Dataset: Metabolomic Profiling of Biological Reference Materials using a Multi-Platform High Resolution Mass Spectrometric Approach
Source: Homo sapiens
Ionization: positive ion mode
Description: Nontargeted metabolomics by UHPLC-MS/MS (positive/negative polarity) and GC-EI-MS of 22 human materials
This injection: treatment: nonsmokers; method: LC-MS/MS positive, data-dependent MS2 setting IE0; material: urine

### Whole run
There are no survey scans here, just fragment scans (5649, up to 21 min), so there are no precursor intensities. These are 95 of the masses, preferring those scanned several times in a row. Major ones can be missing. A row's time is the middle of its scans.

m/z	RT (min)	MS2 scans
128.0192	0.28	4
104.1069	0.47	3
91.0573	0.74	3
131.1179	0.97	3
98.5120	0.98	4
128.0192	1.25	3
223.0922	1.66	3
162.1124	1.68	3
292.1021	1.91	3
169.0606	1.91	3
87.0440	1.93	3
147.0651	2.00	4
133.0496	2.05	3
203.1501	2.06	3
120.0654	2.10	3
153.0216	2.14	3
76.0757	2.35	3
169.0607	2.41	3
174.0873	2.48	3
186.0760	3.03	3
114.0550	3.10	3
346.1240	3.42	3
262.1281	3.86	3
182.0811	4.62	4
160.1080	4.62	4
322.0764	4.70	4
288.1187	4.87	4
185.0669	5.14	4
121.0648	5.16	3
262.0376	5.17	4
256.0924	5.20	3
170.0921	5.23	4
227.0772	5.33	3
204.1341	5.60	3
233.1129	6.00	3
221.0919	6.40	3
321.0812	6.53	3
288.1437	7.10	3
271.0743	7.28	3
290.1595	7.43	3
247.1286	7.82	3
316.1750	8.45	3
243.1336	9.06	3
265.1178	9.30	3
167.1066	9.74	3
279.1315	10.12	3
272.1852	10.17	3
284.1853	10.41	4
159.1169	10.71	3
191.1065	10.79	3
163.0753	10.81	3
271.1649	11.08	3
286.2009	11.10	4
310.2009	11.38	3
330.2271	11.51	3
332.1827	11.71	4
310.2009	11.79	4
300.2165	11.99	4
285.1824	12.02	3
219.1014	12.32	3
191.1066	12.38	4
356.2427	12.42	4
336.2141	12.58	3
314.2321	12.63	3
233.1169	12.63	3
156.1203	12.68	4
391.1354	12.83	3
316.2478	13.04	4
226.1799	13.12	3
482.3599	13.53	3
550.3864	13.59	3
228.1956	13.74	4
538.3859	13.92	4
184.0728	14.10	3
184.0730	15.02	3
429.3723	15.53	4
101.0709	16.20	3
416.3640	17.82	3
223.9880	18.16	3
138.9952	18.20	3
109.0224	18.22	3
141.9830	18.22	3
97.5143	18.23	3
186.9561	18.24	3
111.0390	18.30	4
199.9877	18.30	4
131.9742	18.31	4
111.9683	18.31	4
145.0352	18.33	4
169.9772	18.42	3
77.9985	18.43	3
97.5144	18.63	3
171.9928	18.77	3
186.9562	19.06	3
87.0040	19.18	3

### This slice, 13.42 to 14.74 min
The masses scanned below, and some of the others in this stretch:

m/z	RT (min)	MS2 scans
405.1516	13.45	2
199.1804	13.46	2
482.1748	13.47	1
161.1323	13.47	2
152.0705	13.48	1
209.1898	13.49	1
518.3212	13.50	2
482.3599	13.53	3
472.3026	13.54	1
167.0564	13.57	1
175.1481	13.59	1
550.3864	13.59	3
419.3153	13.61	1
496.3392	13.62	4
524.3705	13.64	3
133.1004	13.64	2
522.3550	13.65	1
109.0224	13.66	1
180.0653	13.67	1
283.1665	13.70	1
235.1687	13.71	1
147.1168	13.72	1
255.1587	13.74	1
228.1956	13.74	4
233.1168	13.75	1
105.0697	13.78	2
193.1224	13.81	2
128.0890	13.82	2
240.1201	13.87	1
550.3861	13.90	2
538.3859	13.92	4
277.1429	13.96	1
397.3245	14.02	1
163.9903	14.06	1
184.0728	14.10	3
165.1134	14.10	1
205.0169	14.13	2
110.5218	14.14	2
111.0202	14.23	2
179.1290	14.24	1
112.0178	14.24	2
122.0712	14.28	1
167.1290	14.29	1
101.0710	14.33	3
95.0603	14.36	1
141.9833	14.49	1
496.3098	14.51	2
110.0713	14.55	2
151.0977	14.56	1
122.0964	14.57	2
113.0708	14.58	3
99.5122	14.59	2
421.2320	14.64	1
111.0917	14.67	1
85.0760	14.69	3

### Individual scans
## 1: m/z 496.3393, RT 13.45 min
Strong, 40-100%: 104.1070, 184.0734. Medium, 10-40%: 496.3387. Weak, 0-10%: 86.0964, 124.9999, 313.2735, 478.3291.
lysophosphatidylcholine; LPC 16:0; C24H50NO7P; [M+H]+. The spectrum gives chain length, not branching or attachment site.

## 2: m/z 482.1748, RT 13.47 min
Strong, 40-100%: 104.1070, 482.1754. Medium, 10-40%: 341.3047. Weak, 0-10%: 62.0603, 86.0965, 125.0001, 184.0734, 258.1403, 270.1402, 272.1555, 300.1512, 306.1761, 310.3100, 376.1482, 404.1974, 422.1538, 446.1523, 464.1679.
Low-mass fragments fit 104.1070 C5H14NO+, 62.0603 C2H8NO+. Often a marker: 104.1070 (choline); isomers are possible. No confident formula. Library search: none.

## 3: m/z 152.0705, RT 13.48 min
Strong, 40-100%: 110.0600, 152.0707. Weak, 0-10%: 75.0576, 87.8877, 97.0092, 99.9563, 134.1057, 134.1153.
Ion C8H10NO2+, likely [M+H]+ of C8H9NO2; structure open.
Candidates for C8H9NO2 [M+H]+, with the chance of each:
0.18 Acetaminophen, CC(=O)Nc1ccc(O)cc1
0.82 other

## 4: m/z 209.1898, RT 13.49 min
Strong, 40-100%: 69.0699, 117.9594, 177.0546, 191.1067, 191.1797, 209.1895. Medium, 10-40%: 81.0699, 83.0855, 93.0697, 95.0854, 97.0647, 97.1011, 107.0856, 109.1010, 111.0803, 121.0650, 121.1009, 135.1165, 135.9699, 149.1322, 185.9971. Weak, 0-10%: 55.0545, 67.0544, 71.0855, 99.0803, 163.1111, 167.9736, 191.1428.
Precursor loses H2O to 191.1797. Assigned product ions: 191.1797 C14H23+, 69.0699 C5H9+. A weak lead: FA 14:1, C14H26O2, [M+H-H2O]+.

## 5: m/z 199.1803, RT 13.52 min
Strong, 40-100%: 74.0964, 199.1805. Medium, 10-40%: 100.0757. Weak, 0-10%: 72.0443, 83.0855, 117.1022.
Fragment formulas: 100.0757 C5H10NO+, 74.0964 C4H12N+. Ion C11H23N2O+, likely [M+H]+ of C11H22N2O; structure open.
Candidates for C11H22N2O [M+H]+, with the chance of each:
0.20 3-cyclohexyl-1,1-diethylurea, CCN(CC)C(=O)NC1CCCCC1
0.80 other

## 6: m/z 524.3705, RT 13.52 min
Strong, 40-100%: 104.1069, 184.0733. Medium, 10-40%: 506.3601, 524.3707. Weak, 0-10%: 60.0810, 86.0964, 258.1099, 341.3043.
[M+H]+ of LPC 18:0, C26H54NO7P (rule-based lipid annotation). Branching and the place of the chain on the backbone are not determined.

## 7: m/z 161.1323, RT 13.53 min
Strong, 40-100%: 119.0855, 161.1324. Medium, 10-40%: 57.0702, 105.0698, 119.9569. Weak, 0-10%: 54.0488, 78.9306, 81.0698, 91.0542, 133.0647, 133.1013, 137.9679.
Ion formula C12H17+; adduct and structure open. Likely class: Benzene and substituted derivatives.
Candidates, with the chance of each:
0.37 1-[4-(2-methylpropyl)phenyl]ethan-1-ol, CC(C)Cc1ccc(C(C)O)cc1 as [M+H-H2O]+
0.03 1-ethenyl-4-(2-methylpropyl)benzene, C=Cc1ccc(CC(C)C)cc1 as [M+H]+
0.60 other

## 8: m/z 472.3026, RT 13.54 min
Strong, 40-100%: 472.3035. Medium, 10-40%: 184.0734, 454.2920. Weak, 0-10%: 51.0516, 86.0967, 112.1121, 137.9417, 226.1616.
Precursor loses H2O to 454.2920. Low-mass fragments fit 112.1121 C7H14N+, 86.0967 C5H12N+. Tentative formulas, best first: C26H43NNaO5+, score 0.26. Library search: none.

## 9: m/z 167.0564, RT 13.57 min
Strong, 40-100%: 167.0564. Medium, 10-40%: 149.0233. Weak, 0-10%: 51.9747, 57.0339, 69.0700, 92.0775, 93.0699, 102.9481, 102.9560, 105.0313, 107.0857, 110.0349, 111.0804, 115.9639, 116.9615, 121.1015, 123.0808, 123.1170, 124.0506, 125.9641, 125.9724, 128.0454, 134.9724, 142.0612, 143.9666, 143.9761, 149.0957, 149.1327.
Precursor loses HNCO to 124.0506. Best ion formula, uncertain: C6H7N4O2+. The call may need more than this one scan.

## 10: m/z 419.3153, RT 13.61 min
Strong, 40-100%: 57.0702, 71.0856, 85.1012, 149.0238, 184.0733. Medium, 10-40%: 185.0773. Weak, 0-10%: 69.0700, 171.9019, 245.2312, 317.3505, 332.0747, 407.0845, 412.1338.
Low-mass fragments fit 85.1012 C6H13+, 71.0856 C5H11+, 69.0700 C5H9+, 57.0702 C4H9+. Tentative formulas, best first: C26H43O4+, score 0.90. Top candidate: [M+H]+ of C26H42O4. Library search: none.

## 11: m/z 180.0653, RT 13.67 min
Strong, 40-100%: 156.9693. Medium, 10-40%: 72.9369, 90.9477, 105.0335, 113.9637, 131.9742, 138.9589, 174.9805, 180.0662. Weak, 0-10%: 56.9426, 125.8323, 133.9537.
Likely inorganic or metal-containing ion.

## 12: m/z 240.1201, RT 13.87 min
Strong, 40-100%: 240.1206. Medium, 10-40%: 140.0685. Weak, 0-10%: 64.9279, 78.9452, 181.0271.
Ion C10H19NNaO4+, likely [M+Na]+ of C10H19NO4; structure open.

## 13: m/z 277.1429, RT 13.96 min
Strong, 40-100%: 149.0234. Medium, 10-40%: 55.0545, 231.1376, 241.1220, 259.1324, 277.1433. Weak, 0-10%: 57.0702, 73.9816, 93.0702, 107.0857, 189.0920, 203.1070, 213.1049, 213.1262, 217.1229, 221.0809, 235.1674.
Precursor loses H2O to 259.1324, 2 H2O to 241.1220, CH2O2 to 231.1376. Ion formula C16H21O4+; adduct and structure open. This scan alone may not settle the call.

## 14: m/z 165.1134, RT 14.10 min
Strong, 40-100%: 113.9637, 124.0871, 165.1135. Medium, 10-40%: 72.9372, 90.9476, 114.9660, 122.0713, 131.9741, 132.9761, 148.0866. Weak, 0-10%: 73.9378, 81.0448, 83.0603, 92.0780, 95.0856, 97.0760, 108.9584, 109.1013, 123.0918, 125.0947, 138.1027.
Precursor loses NH3 to 148.0866, HCN to 138.1027. Ion formula C8H13N4+; adduct and structure open.

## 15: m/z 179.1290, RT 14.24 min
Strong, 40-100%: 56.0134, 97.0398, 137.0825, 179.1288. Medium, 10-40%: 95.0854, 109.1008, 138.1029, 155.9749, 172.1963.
Precursor loses C3H6 to 137.0825. Ion formula C9H15N4+; adduct and structure open. This scan alone may not settle the call.

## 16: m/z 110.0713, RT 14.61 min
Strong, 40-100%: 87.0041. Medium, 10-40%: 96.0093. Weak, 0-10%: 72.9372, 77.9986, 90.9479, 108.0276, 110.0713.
Best ion formula, uncertain: C5H8N3+. This scan alone may not settle the call. Much of the strong signal is not assigned to this ion.

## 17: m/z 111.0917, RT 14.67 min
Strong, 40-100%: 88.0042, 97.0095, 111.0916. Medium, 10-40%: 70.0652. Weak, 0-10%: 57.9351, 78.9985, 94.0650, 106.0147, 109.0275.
Ion formula C6H11N2+; adduct and structure open. This scan alone may not settle the call. Much of the strong signal is not assigned to this ion.

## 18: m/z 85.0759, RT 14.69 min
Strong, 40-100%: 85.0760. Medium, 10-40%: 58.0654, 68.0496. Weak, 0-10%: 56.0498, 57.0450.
Precursor loses NH3 to 68.0496, HCN to 58.0654, C2H4 to 57.0450. Ion C4H9N2+, likely [M+H]+ of C4H8N2; structure open.
Candidates for C4H8N2 [M+H]+, with the chance of each:
0.11 4-aminobutanenitrile, N#CCCCN
0.04 2-methylpropane-1,3-diimine, CC(C=N)C=N
0.85 other

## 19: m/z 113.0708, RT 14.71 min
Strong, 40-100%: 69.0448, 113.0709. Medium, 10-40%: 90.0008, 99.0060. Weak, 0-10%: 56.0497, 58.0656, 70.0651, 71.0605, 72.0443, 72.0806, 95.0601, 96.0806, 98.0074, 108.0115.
Precursor loses HNCO to 70.0651. Ion C5H9N2O+, likely [M+H]+ of C5H8N2O; structure open.
Candidates for C5H8N2O [M+H]+, with the chance of each:
0.45 OCCn1ccnc1
0.55 other

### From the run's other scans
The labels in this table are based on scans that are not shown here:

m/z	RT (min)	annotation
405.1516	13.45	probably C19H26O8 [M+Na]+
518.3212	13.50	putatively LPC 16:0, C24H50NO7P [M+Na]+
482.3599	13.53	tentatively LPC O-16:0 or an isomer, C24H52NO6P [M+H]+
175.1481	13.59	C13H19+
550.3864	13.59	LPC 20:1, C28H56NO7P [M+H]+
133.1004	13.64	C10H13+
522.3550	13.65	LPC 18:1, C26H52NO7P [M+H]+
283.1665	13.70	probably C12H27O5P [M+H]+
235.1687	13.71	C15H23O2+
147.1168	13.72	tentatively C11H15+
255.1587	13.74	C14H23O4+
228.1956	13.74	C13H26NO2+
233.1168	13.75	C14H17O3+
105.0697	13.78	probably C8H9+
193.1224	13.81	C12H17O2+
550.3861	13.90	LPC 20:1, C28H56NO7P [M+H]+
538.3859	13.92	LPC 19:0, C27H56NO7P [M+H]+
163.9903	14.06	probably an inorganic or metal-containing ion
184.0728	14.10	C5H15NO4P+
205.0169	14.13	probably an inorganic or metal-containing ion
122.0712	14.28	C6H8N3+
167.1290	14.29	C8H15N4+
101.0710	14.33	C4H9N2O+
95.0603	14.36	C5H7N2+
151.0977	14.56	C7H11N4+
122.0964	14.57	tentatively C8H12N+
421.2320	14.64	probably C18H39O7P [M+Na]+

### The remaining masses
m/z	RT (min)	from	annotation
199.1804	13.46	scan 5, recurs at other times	probably C11H22N2O [M+H]+ (perhaps background, or a peak's tail)
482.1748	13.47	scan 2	unknown
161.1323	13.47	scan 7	C12H17+
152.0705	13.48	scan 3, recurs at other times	probably C8H9NO2 [M+H]+ (perhaps background, or a peak's tail)
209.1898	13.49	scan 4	tentatively FA 14:1, C14H26O2 [M+H-H2O]+
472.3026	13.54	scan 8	unknown
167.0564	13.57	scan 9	tentatively C6H7N4O2+
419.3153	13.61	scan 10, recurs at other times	unknown (perhaps background, or a peak's tail)
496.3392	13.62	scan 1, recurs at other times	LPC 16:0, C24H50NO7P [M+H]+ (perhaps background, or a peak's tail)
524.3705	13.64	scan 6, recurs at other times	LPC 18:0, C26H54NO7P [M+H]+ (perhaps background, or a peak's tail)
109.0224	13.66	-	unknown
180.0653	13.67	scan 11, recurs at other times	probably an inorganic or metal-containing ion (perhaps background, or a peak's tail)
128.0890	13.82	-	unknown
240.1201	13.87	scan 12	probably C10H19NO4 [M+Na]+
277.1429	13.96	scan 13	probably C16H21O4+
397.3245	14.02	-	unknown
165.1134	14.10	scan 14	probably C8H13N4+
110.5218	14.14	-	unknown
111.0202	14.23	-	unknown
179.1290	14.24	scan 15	probably C9H15N4+
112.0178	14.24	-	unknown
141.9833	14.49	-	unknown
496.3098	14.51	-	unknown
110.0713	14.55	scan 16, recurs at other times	tentatively C5H8N3+ (the spectrum may be mixed) (perhaps background, or a peak's tail)
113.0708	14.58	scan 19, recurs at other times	probably C5H8N2O [M+H]+ (perhaps background, or a peak's tail)
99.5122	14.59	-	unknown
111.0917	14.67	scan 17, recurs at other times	probably C6H11N2+ (the spectrum may be mixed) (perhaps background, or a peak's tail)
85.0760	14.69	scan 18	probably C4H8N2 [M+H]+